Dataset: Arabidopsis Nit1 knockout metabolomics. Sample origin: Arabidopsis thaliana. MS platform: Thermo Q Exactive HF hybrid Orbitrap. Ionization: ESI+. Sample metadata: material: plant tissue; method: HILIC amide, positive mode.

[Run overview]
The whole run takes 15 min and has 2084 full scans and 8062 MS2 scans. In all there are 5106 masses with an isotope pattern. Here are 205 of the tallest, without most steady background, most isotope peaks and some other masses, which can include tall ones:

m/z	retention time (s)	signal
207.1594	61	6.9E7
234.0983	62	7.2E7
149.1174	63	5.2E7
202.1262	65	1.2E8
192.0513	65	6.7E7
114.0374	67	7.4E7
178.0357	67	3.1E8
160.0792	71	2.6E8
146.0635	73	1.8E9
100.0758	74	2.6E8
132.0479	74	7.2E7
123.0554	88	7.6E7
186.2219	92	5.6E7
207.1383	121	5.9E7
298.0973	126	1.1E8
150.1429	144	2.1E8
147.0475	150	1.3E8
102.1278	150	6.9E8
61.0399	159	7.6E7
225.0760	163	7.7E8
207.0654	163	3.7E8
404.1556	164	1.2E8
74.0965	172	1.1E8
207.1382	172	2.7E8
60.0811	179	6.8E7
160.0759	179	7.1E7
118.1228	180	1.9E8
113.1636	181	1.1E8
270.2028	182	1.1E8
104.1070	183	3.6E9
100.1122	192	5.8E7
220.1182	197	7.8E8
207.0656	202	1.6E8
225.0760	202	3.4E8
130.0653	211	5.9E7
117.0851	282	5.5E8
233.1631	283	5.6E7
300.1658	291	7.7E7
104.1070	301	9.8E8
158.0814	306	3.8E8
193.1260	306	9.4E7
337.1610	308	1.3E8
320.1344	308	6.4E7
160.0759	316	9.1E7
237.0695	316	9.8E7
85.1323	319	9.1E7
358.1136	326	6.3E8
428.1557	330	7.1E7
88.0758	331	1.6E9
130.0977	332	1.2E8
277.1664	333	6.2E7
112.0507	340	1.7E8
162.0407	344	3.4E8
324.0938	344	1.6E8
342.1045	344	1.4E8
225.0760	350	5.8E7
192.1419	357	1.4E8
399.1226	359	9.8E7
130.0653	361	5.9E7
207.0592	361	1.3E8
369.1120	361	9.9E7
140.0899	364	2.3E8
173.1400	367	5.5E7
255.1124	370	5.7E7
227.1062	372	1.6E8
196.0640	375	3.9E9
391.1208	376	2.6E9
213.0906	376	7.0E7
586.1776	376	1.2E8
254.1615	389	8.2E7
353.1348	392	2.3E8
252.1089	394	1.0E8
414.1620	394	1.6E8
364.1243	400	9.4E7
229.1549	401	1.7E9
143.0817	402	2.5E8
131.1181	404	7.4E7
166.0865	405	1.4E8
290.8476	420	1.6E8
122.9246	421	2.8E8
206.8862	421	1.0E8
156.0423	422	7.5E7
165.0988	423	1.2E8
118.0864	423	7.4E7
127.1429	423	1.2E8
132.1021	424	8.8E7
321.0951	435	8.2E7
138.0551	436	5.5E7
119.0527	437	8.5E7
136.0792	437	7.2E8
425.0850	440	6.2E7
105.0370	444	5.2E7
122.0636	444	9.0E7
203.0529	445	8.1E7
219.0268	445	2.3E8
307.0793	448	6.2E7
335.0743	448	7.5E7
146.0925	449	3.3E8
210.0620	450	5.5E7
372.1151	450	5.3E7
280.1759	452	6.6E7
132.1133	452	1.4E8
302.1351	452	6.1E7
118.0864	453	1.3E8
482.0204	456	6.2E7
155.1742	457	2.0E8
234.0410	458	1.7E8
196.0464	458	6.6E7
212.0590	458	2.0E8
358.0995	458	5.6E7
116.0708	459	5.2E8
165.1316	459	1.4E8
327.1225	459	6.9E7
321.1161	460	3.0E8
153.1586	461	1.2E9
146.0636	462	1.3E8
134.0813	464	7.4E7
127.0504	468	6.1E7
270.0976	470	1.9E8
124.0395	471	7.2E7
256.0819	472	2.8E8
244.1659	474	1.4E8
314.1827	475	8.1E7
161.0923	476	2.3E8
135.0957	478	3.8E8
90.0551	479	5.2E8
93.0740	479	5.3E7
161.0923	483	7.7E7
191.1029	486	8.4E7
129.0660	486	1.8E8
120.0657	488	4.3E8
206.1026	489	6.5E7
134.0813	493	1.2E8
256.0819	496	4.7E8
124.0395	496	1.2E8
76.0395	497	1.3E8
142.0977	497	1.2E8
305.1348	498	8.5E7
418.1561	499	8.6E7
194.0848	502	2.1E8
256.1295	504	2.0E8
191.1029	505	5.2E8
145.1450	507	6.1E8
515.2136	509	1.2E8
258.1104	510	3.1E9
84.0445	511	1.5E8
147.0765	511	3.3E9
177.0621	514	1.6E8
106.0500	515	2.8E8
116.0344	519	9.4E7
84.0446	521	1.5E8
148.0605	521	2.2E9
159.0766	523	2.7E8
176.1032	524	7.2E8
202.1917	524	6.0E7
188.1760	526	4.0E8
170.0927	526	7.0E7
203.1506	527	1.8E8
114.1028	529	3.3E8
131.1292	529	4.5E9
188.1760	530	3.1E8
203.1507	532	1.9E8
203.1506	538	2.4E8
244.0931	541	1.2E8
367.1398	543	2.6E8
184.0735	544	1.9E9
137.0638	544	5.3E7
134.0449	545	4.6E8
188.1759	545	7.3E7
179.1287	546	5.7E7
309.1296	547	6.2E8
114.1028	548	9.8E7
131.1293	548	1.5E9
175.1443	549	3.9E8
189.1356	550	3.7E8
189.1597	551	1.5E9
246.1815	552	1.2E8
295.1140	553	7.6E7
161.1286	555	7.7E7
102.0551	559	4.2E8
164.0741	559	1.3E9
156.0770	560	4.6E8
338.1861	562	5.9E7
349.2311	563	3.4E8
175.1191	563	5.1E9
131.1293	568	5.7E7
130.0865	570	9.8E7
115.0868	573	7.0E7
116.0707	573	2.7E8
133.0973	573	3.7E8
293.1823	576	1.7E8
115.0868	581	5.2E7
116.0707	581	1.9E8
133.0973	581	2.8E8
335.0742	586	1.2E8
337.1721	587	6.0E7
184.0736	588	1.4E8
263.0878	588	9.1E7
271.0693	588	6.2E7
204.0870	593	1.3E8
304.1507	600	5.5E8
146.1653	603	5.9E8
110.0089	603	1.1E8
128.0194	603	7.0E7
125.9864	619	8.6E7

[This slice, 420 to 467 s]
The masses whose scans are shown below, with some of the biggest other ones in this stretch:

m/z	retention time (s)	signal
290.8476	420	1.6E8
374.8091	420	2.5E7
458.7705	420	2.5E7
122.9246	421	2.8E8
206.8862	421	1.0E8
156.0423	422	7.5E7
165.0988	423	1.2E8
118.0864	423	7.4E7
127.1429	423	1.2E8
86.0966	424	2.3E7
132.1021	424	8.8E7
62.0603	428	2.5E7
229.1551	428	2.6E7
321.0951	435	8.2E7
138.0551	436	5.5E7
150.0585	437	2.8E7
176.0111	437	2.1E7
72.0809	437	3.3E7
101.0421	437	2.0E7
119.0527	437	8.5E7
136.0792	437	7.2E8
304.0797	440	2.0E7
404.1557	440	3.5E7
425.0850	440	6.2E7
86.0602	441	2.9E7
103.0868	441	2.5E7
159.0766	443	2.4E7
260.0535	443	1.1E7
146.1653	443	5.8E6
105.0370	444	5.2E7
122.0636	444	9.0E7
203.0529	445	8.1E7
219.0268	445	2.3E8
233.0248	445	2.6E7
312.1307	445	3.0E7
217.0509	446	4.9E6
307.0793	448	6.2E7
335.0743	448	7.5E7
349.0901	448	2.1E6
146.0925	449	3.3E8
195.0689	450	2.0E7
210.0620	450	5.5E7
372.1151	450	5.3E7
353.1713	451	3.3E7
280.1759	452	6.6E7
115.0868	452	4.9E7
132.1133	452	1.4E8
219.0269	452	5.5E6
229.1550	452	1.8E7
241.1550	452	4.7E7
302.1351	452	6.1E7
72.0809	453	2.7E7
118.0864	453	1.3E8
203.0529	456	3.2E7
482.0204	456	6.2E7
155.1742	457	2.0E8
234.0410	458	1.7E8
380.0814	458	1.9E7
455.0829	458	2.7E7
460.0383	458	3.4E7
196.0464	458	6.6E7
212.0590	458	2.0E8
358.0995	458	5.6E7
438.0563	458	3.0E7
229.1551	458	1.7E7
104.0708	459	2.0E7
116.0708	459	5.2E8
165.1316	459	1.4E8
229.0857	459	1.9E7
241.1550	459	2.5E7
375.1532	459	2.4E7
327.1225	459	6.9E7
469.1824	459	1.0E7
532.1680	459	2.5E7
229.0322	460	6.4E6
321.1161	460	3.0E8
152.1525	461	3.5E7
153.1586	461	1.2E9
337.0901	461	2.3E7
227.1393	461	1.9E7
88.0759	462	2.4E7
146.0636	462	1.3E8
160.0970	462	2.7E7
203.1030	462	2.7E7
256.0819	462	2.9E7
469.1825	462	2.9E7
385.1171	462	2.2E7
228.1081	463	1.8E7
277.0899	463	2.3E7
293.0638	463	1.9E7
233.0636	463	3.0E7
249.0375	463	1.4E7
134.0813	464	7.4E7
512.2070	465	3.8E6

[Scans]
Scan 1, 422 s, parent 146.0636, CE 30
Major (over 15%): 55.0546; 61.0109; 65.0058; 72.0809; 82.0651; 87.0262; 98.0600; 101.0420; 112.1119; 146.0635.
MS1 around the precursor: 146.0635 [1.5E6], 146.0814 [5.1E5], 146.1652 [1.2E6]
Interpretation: [M+H]+ of C6H11NOS; a weak lead is 5-methylsulfinylpentyl nitrile, C[S+]([O-])CCCCC#N or something close to it. Estimated probability 0.51. Class: Sulfoxides. The spectrum may be mixed.
Candidates for C6H11NOS [M+H]+, with the chance of each: 0.38 5-methylsulfinylpentyl nitrile, C[S+]([O-])CCCCC#N; 0.62 something else
Peak assignments: 55.0546 C4H7+ loss of C2H5NOS; 61.0109 C2H5S+ loss of C4H7NO; 65.0058 CH5OS+ loss of C5H7N; 72.0809 C4H10N+ loss of C2H2OS; 82.0651 C5H8N+ loss of CH4OS; 87.0262 C4H7S+ loss of C2H5NO; 98.0600 C5H8NO+ loss of CH4S; 101.0420 C5H9S+ loss of CH3NO; 146.0635 C6H12NOS+ (precursor)

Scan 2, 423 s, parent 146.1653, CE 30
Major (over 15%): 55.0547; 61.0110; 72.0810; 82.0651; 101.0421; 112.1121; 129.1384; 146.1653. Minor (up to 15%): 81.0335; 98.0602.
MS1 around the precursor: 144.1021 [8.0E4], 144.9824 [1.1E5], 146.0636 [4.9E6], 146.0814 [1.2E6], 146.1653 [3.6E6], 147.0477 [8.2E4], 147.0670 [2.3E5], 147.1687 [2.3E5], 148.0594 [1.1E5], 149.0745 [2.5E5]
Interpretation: Likely spermidine, NCCCCNCCCN or a close isomer (C7H19N3, [M+H]+). Estimated probability 0.90. Class: Organonitrogen compounds. The spectrum may be mixed.
Candidates for C7H19N3 [M+H]+, with the chance of each: 0.45 spermidine, NCCCCNCCCN; 0.55 something else
Peak assignments: 55.0547 C4H7+; 72.0810 C4H10N+ loss of C3H10N2; 129.1384 C7H17N2+ loss of NH3; 146.1653 C7H20N3+ (precursor)

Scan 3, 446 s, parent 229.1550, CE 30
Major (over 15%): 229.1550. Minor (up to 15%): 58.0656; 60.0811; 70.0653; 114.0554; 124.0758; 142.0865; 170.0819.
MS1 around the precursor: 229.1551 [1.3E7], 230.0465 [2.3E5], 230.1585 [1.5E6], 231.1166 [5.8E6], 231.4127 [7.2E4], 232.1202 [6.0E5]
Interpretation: Likely Tmap, CC(C(=O)N1CCCC1C(=O)[O-])[N+](C)(C)C (C11H21N2O3, [M]+). Estimated probability 0.71. Class: Carboxylic acids and derivatives.
Candidates for C11H20N2O3 [M]+, with the chance of each: 0.71 Tmap, CC(C(=O)N1CCCC1C(=O)[O-])[N+](C)(C)C; 0.29 something else
Peak assignments: 58.0656 C3H8N+ loss of C8H13NO3; 60.0811 C3H10N+ protonated trimethylamine; 70.0653 C4H8N+ pyrrolinium (proline/pyrrolidine immonium); 114.0554 C5H8NO2+ loss of C6H13NO; 124.0758 C7H10NO+ loss of C4H11NO2; 142.0865 C7H12NO2+ loss of C4H9NO; 170.0819 C8H12NO3+ loss of C3H9N; 229.1550 C11H21N2O3+ (precursor)

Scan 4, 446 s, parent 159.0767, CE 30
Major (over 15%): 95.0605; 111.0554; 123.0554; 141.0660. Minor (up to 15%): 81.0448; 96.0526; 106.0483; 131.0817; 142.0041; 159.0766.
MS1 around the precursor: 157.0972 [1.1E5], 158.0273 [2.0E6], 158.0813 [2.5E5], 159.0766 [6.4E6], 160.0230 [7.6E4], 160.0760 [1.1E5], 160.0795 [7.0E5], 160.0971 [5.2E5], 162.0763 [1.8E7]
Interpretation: Likely 1-(1H-imidazol-4-yl)propane-1,2,3-triol, OCC(O)C(O)c1c[nH]cn1 (C6H10N2O3, [M+H]+). Estimated probability 0.75. Class: Azoles.
Candidates for C6H10N2O3 [M+H]+, with the chance of each: 0.75 1-(1H-imidazol-4-yl)propane-1,2,3-triol, OCC(O)C(O)c1c[nH]cn1; 0.25 something else
Peak assignments: 81.0448 C4H5N2+ loss of C2H6O3; 95.0605 C5H7N2+ loss of CH2O2 + H2O; 111.0554 C5H7N2O+ loss of CH4O2; 123.0554 C6H7N2O+ loss of 2 H2O; 131.0817 C5H11N2O2+ loss of CO; 141.0660 C6H9N2O2+ loss of H2O; 159.0766 C6H11N2O3+ (precursor)

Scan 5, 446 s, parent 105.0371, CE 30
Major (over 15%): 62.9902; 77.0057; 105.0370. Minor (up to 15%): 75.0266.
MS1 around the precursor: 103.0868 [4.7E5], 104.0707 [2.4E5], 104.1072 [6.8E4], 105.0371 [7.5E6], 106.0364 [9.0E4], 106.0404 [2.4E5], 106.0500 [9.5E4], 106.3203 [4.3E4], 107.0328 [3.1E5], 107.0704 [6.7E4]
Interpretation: Likely formula C4H8OS ([M+H]+, ion C4H9OS+). Estimated probability 0.89.
Candidates for C4H8OS [M+H]+, with the chance of each: 0.38 tetrahydrothiophene 1-oxide, O=S1CCCC1; 0.62 something else
Peak assignments: 62.9902 CH3OS+ loss of C3H6; 77.0057 C2H5OS+ loss of C2H4; 105.0370 C4H9OS+ (precursor)

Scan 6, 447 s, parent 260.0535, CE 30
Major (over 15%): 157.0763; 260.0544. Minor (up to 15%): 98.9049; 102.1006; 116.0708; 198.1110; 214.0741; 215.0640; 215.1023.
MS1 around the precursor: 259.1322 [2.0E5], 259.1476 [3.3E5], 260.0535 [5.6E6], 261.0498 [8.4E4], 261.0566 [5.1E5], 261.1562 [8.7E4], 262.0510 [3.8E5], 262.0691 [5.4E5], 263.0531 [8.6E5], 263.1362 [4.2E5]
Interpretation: Ion formula probably C6H15NO8P+. This scan alone may not settle the call.

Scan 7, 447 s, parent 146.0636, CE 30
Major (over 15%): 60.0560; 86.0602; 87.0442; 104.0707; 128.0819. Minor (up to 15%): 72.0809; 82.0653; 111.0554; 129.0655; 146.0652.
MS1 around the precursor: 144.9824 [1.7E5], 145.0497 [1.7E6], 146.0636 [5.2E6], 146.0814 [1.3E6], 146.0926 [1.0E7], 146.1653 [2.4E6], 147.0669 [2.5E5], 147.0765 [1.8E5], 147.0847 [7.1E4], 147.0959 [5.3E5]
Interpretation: Ion formula probably C6H12NOS+. This scan alone may not settle the call. The spectrum may be mixed.

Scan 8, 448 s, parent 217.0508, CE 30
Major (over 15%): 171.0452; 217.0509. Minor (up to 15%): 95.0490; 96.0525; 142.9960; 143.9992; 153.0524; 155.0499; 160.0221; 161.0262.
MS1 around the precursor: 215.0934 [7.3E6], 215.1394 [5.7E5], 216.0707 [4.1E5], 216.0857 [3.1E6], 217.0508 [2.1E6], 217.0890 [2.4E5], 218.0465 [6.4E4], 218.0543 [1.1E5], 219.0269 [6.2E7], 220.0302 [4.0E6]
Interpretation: Ion formula probably C7H14NaO4S+. Estimated probability 0.57.
Peak assignments: 95.0490 C6H7O+; 153.0524 C6H10NaO3+ loss of CH4OS; 155.0499 C6H12NaOS+ loss of CH2O3; 161.0262 C6H9O3S+; 171.0452 C6H12NaO2S+ loss of CH2O2; 217.0509 C7H14NaO4S+ (precursor)

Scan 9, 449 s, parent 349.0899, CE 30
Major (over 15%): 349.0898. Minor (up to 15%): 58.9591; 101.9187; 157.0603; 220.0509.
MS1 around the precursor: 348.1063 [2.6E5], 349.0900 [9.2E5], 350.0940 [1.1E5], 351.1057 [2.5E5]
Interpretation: Ion formula probably C15H18NaO8+.

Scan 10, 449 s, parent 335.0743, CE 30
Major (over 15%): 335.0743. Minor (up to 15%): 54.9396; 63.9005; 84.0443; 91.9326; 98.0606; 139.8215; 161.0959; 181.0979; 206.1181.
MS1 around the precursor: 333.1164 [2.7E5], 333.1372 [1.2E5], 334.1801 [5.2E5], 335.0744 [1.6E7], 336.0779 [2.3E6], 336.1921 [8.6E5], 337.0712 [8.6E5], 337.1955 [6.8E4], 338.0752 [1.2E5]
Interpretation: The ion is C11H20KO9+. This ion alone may not settle the call.

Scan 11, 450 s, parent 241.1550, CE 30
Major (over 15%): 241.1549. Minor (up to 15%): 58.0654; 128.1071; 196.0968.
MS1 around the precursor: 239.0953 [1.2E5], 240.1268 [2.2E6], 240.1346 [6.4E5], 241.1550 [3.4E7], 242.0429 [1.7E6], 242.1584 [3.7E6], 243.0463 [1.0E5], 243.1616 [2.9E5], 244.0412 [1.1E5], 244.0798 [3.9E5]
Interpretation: Likely formula C12H20N2O3 ([M+H]+, ion C12H21N2O3+). Estimated probability 0.78.
Peak assignments: 58.0654 C3H8N+ loss of C9H13NO3; 128.1071 C7H14NO+ loss of C5H7NO2; 196.0968 C10H14NO3+ loss of C2H7N; 241.1549 C12H21N2O3+ (precursor)

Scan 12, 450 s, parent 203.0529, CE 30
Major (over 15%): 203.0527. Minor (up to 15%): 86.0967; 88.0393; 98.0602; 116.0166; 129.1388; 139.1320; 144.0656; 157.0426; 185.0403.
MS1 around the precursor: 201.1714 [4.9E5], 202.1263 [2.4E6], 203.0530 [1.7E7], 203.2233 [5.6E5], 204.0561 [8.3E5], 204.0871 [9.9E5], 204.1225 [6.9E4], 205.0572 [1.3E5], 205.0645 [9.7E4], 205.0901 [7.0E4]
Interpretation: Small ions: 98.0602 C5H8NO+.

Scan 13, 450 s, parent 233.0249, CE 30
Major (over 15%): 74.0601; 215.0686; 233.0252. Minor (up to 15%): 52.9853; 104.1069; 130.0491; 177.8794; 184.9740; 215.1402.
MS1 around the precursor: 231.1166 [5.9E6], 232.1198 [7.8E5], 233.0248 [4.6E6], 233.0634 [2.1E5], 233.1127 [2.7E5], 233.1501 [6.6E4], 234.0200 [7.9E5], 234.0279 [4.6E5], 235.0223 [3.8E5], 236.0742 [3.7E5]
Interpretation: No confident match or formula.

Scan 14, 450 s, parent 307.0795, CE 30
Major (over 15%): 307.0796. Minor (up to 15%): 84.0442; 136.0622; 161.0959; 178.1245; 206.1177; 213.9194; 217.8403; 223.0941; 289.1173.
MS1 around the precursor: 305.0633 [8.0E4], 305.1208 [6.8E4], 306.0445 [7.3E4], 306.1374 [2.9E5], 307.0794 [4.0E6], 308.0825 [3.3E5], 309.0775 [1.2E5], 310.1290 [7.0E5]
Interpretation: The ion is C10H20KO8+. This ion alone may not settle the call.

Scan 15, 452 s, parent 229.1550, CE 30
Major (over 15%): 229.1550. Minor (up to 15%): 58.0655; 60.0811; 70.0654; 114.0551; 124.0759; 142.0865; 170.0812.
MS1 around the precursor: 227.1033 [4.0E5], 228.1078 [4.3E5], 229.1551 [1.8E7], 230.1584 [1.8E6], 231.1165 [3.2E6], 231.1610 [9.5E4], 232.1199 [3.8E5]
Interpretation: Likely Tmap, CC(C(=O)N1CCCC1C(=O)[O-])[N+](C)(C)C (C11H21N2O3, [M]+). Estimated probability 0.71. Class: Carboxylic acids and derivatives.
Candidates for C11H20N2O3 [M]+, with the chance of each: 0.71 Tmap, CC(C(=O)N1CCCC1C(=O)[O-])[N+](C)(C)C; 0.29 something else
Peak assignments: 58.0655 C3H8N+ loss of C8H13NO3; 60.0811 C3H10N+ protonated trimethylamine; 70.0654 C4H8N+ pyrrolinium (proline/pyrrolidine immonium); 114.0551 C5H8NO2+ loss of C6H13NO; 124.0759 C7H10NO+ loss of C4H11NO2; 142.0865 C7H12NO2+ loss of C4H9NO; 170.0812 C8H12NO3+ loss of C3H9N; 229.1550 C11H21N2O3+ (precursor)

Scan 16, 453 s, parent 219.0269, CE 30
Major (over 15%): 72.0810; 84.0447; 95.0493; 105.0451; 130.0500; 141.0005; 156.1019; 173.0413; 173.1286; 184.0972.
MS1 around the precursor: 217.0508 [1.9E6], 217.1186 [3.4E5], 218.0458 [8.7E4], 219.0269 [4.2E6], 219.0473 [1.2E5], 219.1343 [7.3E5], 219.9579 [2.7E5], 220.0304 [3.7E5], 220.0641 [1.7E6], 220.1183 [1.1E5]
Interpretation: Small ions: 130.0500 C5H8NO3+, 95.0493 C6H7O+, 84.0447 C4H6NO+.

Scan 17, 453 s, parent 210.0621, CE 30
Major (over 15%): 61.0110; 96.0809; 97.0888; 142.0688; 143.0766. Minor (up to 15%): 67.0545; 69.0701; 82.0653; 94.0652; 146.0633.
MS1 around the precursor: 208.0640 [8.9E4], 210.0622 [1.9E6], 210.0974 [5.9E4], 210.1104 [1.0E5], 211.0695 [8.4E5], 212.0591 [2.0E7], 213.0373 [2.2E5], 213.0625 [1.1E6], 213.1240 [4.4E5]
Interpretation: Tentative formulas, best first: C7H16NO2S2+ 0.84. If right, neutral C7H15NO2S2, [M+H]+. If C7H16NO2S2+: fragment formulas: 146.0633 C6H12NOS+, 142.0688 C7H12NS+, 96.0809 C6H10N+, 94.0652 C6H8N+, 82.0653 C5H8N+, 69.0701 C5H9+, 67.0545 C5H7+, 61.0110 C2H5S+.

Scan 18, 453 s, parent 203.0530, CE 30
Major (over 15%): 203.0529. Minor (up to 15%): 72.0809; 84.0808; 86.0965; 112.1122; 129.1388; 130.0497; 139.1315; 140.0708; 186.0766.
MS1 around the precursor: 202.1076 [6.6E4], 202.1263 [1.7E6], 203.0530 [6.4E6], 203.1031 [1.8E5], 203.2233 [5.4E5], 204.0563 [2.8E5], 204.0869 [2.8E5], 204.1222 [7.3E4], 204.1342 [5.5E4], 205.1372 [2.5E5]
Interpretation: Ion formula probably C6H12NaO6+. This scan alone may not settle the call.

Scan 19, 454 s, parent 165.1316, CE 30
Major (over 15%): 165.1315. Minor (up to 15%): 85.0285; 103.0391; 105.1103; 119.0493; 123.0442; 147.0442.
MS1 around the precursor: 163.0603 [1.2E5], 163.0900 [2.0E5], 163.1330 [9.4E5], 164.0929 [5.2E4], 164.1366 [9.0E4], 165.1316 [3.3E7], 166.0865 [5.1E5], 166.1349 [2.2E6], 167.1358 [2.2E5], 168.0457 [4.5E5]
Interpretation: Losses from the precursor: C2H4O2 to 105.1103.

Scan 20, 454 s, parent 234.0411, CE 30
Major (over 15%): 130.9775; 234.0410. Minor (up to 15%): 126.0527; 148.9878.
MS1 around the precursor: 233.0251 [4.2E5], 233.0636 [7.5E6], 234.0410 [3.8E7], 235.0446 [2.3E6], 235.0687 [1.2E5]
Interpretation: Ion formula probably C6H13NNaO5S+. Estimated probability 0.65.
Candidates for C6H13NO5S [M+Na]+, with the chance of each: 0.15 C[N+](C)(CCS(=O)(=O)O)CC(=O)[O-] (in silico); 0.85 something else
Peak assignments: 126.0527 C4H9NNaO2+ loss of C2H4O3S; 130.9775 C2H4NaO3S+ loss of C4H9NO2; 234.0410 C6H13NNaO5S+ (precursor)

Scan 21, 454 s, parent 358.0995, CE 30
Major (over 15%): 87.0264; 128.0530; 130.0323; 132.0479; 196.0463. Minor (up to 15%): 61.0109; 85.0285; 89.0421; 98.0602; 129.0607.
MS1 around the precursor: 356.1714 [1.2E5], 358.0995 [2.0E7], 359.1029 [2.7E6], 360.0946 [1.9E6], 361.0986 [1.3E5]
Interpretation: [M+H]+ of C12H23NO7S2; a weak lead is CS(=O)CCCCC(=NO)SC1OC(CO)C(O)C(O)C1O or something close to it. Estimated probability 0.54. Class: Organooxygen compounds.
Candidates for C12H23NO7S2 [M+H]+, with the chance of each: 0.40 CS(=O)CCCCC(=NO)SC1OC(CO)C(O)C(O)C1O; 0.60 something else
Peak assignments: 61.0109 C2H5S+; 85.0285 C4H5O2+; 87.0264 C4H7S+; 89.0421 C4H9S+; 98.0602 C5H8NO+; 128.0530 C6H10NS+; 130.0323 C5H8NOS+; 132.0479 C5H10NOS+; 196.0463 C6H14NO2S2+ loss of C6H10O5

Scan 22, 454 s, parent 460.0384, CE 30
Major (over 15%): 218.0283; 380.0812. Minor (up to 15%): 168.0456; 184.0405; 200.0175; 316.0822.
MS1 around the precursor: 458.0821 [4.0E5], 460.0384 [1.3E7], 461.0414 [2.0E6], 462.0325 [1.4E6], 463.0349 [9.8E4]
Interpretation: Likely Glucoraphanin, C[S+]([O-])CCCCC(=NOS(=O)(=O)O)SC1OC(CO)C(O)C(O)C1O (C12H23NO10S3, [M+Na]+). Estimated probability 0.82. Class: Organooxygen compounds.
Candidates for C12H23NO10S3 [M+Na]+, with the chance of each: 0.82 Glucoraphanin, C[S+]([O-])CCCCC(=NOS(=O)(=O)O)SC1OC(CO)C(O)C(O)C1O; 0.18 something else
Peak assignments: 168.0456 C6H11NNaOS+; 380.0812 C12H23NNaO7S2+ loss of SO3

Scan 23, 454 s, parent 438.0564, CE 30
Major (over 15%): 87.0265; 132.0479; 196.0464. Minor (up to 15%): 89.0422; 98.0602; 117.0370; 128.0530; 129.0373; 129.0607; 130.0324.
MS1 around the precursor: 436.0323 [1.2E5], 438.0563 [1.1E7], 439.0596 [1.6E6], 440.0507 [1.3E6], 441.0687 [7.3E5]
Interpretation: Appears at about the same time as scan 22, and together they fit one molecule, C12H23NO10S3, as [M+Na]+ there and [M+H]+ here. Neutral formula C12H23NO10S3 ([M+H]+); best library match Glucoraphanin, SMILES O=S(=O)(O)ON=C(CCCCS(C)=O)SC1OC(CO)C(O)C(O)C1O. Belongs to Organooxygen compounds.
Peak assignments: 87.0265 C4H7S+; 89.0422 C4H9S+; 98.0602 C5H8NO+; 117.0370 C5H9OS+; 128.0530 C6H10NS+; 129.0373 C6H9OS+; 130.0324 C5H8NOS+; 132.0479 C5H10NOS+

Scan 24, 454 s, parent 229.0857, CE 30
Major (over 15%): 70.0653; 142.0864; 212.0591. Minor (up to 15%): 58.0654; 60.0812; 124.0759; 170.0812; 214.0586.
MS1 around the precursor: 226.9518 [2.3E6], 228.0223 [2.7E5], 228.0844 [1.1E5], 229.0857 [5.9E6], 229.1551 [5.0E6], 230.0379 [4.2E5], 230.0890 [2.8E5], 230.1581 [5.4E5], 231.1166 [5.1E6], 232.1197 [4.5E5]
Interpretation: Appears at about the same time as scan 20, and the two masses fit one molecule, C6H13NO5S, as [M+Na]+ there and [M+NH4]+ here. Without that clue: Losses from the precursor: NH3 to 212.0591. Small ions: 124.0759 C7H10NO+, 70.0653 C4H8N+, 60.0812 C3H10N+, 58.0654 C3H8N+.

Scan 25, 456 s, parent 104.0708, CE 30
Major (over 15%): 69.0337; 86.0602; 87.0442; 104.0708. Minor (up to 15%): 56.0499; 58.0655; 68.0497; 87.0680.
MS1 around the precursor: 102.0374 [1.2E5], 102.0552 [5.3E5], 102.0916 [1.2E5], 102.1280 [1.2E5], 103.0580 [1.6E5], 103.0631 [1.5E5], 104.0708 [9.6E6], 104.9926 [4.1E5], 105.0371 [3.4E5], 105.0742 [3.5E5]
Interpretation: Likely gamma-Aminobutyric acid, NCCCC(=O)O (C4H9NO2, [M+H]+). Estimated probability 0.75.
Candidates for C4H9NO2 [M+H]+, with the chance of each: 0.75 gamma-Aminobutyric acid, NCCCC(=O)O; 0.25 something else
Peak assignments: 56.0499 C3H6N+ loss of CH4O2; 58.0655 C3H8N+ loss of CH2O2; 68.0497 C4H6N+ loss of 2 H2O; 69.0337 C4H5O+ loss of H2O + NH3; 86.0602 C4H8NO+ loss of H2O; 87.0442 C4H7O2+ loss of NH3; 104.0708 C4H10NO2+ (precursor)

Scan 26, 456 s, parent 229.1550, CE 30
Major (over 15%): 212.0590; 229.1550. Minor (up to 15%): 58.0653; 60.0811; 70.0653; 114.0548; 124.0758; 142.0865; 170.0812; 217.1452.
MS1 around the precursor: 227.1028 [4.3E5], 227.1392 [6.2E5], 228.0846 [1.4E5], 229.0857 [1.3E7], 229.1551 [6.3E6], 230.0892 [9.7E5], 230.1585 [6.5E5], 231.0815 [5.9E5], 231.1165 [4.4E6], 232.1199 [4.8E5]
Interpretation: Ion formula probably C11H21N2O3+. The spectrum may be mixed.

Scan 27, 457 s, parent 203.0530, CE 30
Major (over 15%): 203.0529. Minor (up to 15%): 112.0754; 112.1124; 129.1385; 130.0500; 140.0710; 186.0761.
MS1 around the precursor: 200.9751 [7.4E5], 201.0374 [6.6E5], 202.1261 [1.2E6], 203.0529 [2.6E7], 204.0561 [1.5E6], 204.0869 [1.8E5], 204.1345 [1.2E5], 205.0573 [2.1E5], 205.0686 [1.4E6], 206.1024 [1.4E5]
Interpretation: Ion formula probably C6H12NaO6+. This scan alone may not settle the call.

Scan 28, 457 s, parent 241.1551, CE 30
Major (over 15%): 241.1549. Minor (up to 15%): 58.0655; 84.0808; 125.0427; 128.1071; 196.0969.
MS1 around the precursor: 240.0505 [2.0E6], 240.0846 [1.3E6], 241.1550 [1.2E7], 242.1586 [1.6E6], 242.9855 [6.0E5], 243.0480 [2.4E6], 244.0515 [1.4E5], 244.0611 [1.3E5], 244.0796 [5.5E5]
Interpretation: Ion formula probably C12H21N2O3+. Estimated probability 0.89.
Peak assignments: 58.0655 C3H8N+ loss of C9H13NO3; 84.0808 C5H10N+ loss of C7H11NO3; 128.1071 C7H14NO+ loss of C5H7NO2; 196.0969 C10H14NO3+ loss of C2H7N; 241.1549 C12H21N2O3+ (precursor)

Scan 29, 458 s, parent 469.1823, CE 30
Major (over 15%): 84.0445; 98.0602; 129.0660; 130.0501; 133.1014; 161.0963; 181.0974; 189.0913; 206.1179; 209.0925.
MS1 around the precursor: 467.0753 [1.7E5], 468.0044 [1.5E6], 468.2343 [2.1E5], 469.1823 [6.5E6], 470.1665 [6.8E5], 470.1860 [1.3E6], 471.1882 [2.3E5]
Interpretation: Likely formula C21H28N2O10 ([M+H]+, ion C21H29N2O10+). Estimated probability 0.81.
Peak assignments: 84.0445 C4H6NO+; 98.0602 C5H8NO+; 129.0660 C5H9N2O2+; 130.0501 C5H8NO3+; 133.1014 C10H13+; 161.0963 C11H13O+; 181.0974 C9H13N2O2+; 189.0913 C12H13O2+; 206.1179 C12H16NO2+; 209.0925 C10H13N2O3+

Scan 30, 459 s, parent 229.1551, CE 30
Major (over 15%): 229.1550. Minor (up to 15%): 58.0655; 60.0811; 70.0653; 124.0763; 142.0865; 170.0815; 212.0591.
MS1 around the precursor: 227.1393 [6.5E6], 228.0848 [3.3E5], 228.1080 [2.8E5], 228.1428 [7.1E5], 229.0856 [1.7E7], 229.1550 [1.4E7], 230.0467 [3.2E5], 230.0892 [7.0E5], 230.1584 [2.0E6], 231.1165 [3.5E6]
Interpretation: Ion formula probably C11H21N2O3+. Estimated probability 0.88. Class: Carboxylic acids and derivatives. The spectrum may be mixed.
Candidates for C11H20N2O3 [M]+, with the chance of each: 0.10 Tmap, CC(C(=O)N1CCCC1C(=O)[O-])[N+](C)(C)C; 0.90 something else
Peak assignments: 58.0655 C3H8N+ loss of C8H13NO3; 60.0811 C3H10N+ loss of C8H11NO3; 70.0653 C4H8N+ loss of C7H13NO3; 124.0763 C7H10NO+ loss of C4H11NO2; 142.0865 C7H12NO2+ loss of C4H9NO; 170.0815 C8H12NO3+ loss of C3H9N; 229.1550 C11H21N2O3+ (precursor)

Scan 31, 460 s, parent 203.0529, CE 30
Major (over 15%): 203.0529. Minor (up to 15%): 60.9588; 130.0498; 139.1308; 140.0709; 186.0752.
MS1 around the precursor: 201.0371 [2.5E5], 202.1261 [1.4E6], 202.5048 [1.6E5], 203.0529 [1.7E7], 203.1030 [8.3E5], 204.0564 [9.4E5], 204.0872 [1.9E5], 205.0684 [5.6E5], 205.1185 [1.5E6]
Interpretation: Ion formula probably C6H12NaO6+. This scan alone may not settle the call.

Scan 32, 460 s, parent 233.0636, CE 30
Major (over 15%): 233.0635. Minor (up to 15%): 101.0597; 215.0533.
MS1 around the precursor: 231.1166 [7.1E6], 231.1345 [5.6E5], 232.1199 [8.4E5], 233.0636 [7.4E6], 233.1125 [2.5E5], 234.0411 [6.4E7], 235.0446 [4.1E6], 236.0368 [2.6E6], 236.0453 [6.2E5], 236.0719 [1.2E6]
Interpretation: The ion is C7H14NaO7+. This scan alone may not settle the call. Estimated probability 0.96.
Peak assignments: 101.0597 C5H9O2+ loss of C2H5NaO5; 215.0533 C7H12NaO6+ loss of H2O; 233.0635 C7H14NaO7+ (precursor)

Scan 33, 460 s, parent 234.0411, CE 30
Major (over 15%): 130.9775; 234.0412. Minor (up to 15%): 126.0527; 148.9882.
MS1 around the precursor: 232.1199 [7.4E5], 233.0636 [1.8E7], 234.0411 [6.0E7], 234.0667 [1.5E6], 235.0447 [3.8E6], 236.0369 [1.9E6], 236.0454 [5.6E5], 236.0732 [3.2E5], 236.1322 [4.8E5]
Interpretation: Ion formula probably C6H13NNaO5S+. Estimated probability 0.65.
Candidates for C6H13NO5S [M+Na]+, with the chance of each: 0.15 C[N+](C)(CCS(=O)(=O)O)CC(=O)[O-] (in silico); 0.85 something else
Peak assignments: 126.0527 C4H9NNaO2+ loss of C2H4O3S; 130.9775 C2H4NaO3S+ loss of C4H9NO2; 234.0412 C6H13NNaO5S+ (precursor)

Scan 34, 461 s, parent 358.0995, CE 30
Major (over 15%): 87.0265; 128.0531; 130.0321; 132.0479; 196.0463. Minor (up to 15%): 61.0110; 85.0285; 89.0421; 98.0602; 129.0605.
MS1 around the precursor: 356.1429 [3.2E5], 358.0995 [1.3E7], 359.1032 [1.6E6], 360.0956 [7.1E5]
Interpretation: [M+H]+ of C12H23NO7S2; a weak lead is CS(=O)CCCCC(=NO)SC1OC(CO)C(O)C(O)C1O or something close to it. Estimated probability 0.54. Class: Organooxygen compounds.
Candidates for C12H23NO7S2 [M+H]+, with the chance of each: 0.40 CS(=O)CCCCC(=NO)SC1OC(CO)C(O)C(O)C1O; 0.60 something else
Peak assignments: 61.0110 C2H5S+; 85.0285 C4H5O2+; 87.0265 C4H7S+; 89.0421 C4H9S+; 98.0602 C5H8NO+; 128.0531 C6H10NS+; 130.0321 C5H8NOS+; 132.0479 C5H10NOS+; 196.0463 C6H14NO2S2+ loss of C6H10O5

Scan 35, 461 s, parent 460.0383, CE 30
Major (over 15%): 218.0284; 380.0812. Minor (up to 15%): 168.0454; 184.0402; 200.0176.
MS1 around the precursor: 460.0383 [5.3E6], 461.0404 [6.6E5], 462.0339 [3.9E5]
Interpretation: Likely Glucoraphanin, C[S+]([O-])CCCCC(=NOS(=O)(=O)O)SC1OC(CO)C(O)C(O)C1O (C12H23NO10S3, [M+Na]+). Estimated probability 0.82. Class: Organooxygen compounds.
Candidates for C12H23NO10S3 [M+Na]+, with the chance of each: 0.82 Glucoraphanin, C[S+]([O-])CCCCC(=NOS(=O)(=O)O)SC1OC(CO)C(O)C(O)C1O; 0.18 something else
Peak assignments: 380.0812 C12H23NNaO7S2+ loss of SO3

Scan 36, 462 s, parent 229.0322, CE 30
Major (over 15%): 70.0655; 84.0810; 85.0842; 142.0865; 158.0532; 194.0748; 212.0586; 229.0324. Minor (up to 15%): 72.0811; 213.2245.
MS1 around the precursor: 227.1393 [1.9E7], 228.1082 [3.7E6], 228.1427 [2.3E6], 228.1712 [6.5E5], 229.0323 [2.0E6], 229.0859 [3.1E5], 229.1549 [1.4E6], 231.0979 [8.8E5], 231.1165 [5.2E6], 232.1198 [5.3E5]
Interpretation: No confident match or formula.

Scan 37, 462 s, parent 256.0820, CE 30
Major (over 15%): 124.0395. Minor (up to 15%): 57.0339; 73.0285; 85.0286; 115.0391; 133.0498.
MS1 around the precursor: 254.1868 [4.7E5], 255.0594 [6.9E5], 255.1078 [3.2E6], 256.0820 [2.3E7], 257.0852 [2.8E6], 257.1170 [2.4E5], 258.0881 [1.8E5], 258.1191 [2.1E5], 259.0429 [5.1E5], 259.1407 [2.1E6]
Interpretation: Likely ribosylnicotinic acid, O=C([O-])c1ccc[n+](C2OC(CO)C(O)C2O)c1 (C11H14NO6, [M]+). Estimated probability 0.83. Class: Organooxygen compounds.
Candidates for C11H13NO6 [M]+, with the chance of each: 0.83 ribosylnicotinic acid, O=C([O-])c1ccc[n+](C2OC(CO)C(O)C2O)c1; 0.17 something else
Peak assignments: 124.0395 C6H6NO2+ (*[n+]1cccc(C(=O)[O-])c1); 133.0498 C5H9O4+ (*C1OC(CO)C(O)C1O)

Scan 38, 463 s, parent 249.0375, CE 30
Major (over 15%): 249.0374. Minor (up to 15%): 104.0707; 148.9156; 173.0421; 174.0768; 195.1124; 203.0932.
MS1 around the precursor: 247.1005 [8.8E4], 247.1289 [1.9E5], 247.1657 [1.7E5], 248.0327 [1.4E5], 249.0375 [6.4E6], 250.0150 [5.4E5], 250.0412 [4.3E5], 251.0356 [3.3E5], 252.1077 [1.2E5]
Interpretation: Comes out with scan 32, and together they fit one molecule, C7H14O7, as [M+Na]+ there and [M+K]+ here. That would make the ion C7H14KO7+.

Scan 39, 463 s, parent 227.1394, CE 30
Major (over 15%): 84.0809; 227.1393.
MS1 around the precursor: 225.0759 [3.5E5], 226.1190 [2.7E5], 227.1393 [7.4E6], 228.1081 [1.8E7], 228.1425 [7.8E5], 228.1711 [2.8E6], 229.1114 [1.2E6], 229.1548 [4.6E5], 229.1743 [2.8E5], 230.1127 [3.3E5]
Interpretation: Likely formula C11H18N2O3 ([M+H]+, ion C11H19N2O3+). Estimated probability 0.92. Class: Carboxylic acids and derivatives. This scan alone may not settle the call.
Candidates for C11H18N2O3 [M+H]+, with the chance of each: 0.07 1-(2-pyrrolidin-1-ylacetyl)pyrrolidine-2-carboxylic acid, O=C(O)C1CCCN1C(=O)CN1CCCC1; 0.04 1-(piperidine-2-carbonyl)pyrrolidine-2-carboxylic acid, O=C(O)C1CCCN1C(=O)C1CCCCN1; 0.03 CN1CCCC1C(=O)N1CCCC1C(=O)O (in silico); 0.86 something else
Peak assignments: 84.0809 C5H10N+ loss of C6H9NO3; 227.1393 C11H19N2O3+ (precursor)

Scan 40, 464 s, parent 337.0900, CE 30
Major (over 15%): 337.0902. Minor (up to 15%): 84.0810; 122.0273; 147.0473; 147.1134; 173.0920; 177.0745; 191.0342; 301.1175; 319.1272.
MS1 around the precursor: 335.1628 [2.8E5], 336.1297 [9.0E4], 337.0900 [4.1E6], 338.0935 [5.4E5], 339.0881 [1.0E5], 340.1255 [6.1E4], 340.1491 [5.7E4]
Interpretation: The ion is C11H22KO9+. This ion alone may not settle the call.

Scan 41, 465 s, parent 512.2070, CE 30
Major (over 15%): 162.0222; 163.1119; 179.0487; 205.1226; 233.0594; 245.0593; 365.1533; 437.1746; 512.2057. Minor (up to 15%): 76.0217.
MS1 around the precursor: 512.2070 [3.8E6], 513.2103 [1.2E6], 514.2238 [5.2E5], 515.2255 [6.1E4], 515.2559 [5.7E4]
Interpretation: Likely formula C23H33N3O8S ([M+H]+, ion C23H34N3O8S+). Estimated probability 0.77. Class: Carboxylic acids and derivatives.
Candidates for C23H33N3O8S [M+H]+, with the chance of each: 0.15 CCCC(SCC(NC(=O)CCC(N)C(=O)O)C(=O)NCC(=O)O)C1(C)OC(=O)C2=C1CCC=C2; 0.05 CC(C)(C)c1ccc(C(CC(=O)O)SCC(NC(=O)CCC(N)C(=O)O)C(=O)NCC(=O)O)cc1 (in silico); 0.80 something else
Peak assignments: 76.0217 C2H6NS+; 162.0222 C5H8NO3S+; 163.1119 C11H15O+; 205.1226 C13H17O2+; 365.1533 C18H25N2O4S+ loss of C5H9NO4; 437.1746 C21H29N2O6S+ loss of C2H5NO2; 512.2057 C23H34N3O8S+ (precursor)

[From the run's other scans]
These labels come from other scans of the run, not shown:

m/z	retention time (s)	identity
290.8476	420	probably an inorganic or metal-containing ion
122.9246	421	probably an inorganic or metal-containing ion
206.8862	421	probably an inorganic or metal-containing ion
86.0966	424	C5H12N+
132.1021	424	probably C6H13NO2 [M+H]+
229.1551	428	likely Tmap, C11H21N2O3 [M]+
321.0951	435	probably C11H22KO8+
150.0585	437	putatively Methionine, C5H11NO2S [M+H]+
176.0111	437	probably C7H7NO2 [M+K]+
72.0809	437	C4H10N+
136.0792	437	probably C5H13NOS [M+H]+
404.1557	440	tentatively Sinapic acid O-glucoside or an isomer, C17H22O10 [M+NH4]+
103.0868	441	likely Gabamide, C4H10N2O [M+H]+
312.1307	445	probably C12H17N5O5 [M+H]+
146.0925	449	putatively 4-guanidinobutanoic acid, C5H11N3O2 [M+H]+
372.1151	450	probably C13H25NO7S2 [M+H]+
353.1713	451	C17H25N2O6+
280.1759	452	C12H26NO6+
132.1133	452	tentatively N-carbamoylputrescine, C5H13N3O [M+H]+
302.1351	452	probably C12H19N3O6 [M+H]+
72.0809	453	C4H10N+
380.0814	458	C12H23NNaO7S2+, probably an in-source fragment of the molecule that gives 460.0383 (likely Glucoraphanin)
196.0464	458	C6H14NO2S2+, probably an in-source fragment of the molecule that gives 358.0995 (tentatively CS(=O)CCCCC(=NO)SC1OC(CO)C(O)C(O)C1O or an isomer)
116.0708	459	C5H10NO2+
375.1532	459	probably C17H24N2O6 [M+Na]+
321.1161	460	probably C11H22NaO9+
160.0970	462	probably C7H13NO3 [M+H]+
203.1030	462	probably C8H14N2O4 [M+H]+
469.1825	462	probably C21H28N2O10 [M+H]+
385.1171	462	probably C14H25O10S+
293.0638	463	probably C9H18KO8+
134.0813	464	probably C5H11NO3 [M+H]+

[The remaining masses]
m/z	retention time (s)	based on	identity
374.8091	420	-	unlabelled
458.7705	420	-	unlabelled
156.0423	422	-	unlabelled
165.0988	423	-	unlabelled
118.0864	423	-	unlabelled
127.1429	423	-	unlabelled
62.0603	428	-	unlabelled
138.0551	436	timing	probably [M+H]+ of the molecule that gives 176.0111 (C7H7NO2)
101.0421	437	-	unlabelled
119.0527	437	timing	probably [M+H-NH3]+ of the molecule that gives 136.0792 (C5H13NOS)
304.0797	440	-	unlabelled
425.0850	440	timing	probably [M+K]+ of the molecule that gives 404.1557 (tentatively Sinapic acid O-glucoside or an isomer)
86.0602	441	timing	probably [M+H-NH3]+ of the molecule that gives 103.0868 (likely Gabamide)
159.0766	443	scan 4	likely 1-(1H-imidazol-4-yl)propane-1,2,3-triol, C6H10N2O3 [M+H]+
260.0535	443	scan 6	tentatively C6H15NO8P+
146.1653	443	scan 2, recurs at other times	likely spermidine or an isomer, C7H19N3 [M+H]+ (the spectrum may be mixed) (perhaps background, or a peak's tail)
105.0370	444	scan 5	probably C4H8OS [M+H]+
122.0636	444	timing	probably [M+NH4]+ of the molecule that gives 105.0370 (C4H8OS)
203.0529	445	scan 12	unlabelled
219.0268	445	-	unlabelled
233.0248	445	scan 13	unlabelled
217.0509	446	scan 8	tentatively C7H14NaO4S+
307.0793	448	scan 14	probably C10H20KO8+
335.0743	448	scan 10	probably C11H20KO9+
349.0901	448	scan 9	tentatively C15H18NaO8+
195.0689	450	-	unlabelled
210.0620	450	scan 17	unlabelled
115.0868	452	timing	probably [M+H-NH3]+ of the molecule that gives 132.1133 (tentatively N-carbamoylputrescine)
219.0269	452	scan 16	unlabelled
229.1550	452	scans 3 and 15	likely Tmap, C11H21N2O3 [M]+
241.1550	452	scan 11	probably C12H20N2O3 [M+H]+
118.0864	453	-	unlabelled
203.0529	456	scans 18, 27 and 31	tentatively C6H12NaO6+
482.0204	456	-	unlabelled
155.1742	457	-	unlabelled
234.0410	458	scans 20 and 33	tentatively C6H13NNaO5S+
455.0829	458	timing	probably [M+NH4]+ of the molecule that gives 460.0383 (likely Glucoraphanin)
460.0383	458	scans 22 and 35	likely Glucoraphanin, C12H23NO10S3 [M+Na]+
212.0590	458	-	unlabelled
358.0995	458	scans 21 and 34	tentatively CS(=O)CCCCC(=NO)SC1OC(CO)C(O)C(O)C1O or an isomer, C12H23NO7S2 [M+H]+
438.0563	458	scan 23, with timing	probably [M+H]+ of the molecule that gives 460.0383 (likely Glucoraphanin)
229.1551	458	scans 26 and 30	tentatively C11H21N2O3+ (the spectrum may be mixed)
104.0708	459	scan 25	likely gamma-Aminobutyric acid, C4H9NO2 [M+H]+
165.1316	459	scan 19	unlabelled
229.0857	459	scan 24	unlabelled
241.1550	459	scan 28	tentatively C12H21N2O3+
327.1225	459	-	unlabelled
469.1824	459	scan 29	probably C21H28N2O10 [M+H]+
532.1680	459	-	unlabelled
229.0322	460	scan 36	unlabelled
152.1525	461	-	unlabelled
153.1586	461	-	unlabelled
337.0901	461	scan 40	probably C11H22KO9+
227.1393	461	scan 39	probably C11H18N2O3 [M+H]+
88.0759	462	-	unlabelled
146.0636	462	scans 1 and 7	tentatively 5-methylsulfinylpentyl nitrile or an isomer, C6H11NOS [M+H]+ (the spectrum may be mixed)
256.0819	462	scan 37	likely ribosylnicotinic acid, C11H14NO6 [M]+
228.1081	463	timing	probably [M+NH4]+ of the molecule that gives 233.0636 (C7H14O7)
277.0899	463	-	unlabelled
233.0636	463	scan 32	probably C7H14NaO7+, which with 228.1081 and 249.0375 fits [M+Na]+ of C7H14O7
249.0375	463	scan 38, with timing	probably [M+K]+ of the molecule that gives 233.0636 (C7H14O7)
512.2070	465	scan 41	probably C23H33N3O8S [M+H]+

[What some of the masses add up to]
- At 437 s, 2 masses probably come from one molecule, C7H7NO2: 176.0111 [M+K]+ and 138.0551 [M+H]+.
- At 437 s, 2 masses probably come from one molecule, C5H13NOS: 136.0792 [M+H]+ and 119.0527 [M+H-NH3]+.
- At 440 s, 2 masses probably come from one molecule, tentatively Sinapic acid O-glucoside or an isomer (C17H22O10): 404.1557 [M+NH4]+ and 425.0850 [M+K]+.
- At 441 s, 2 masses probably come from one molecule, likely Gabamide (C4H10N2O): 103.0868 [M+H]+ and 86.0602 [M+H-NH3]+.
- At 444 s, 2 masses probably come from one molecule, C4H8OS: 105.0370 [M+H]+ and 122.0636 [M+NH4]+.
- At 452 s, 2 masses probably come from one molecule, tentatively N-carbamoylputrescine (C5H13N3O): 132.1133 [M+H]+ and 115.0868 [M+H-NH3]+.
- At 458 s, 4 masses probably come from one molecule, likely Glucoraphanin (C12H23NO10S3): 460.0383 [M+Na]+, 438.0563 [M+H]+, 455.0829 [M+NH4]+ and 380.0814 fragment.
- At 458 s, 2 masses probably come from one molecule, tentatively CS(=O)CCCCC(=NO)SC1OC(CO)C(O)C(O)C1O or an isomer (C12H23NO7S2): 358.0995 [M+H]+ and 196.0464 fragment.
- At 463 s, 3 masses probably come from one molecule, C7H14O7: 233.0636 [M+Na]+, 228.1081 [M+NH4]+ and 249.0375 [M+K]+.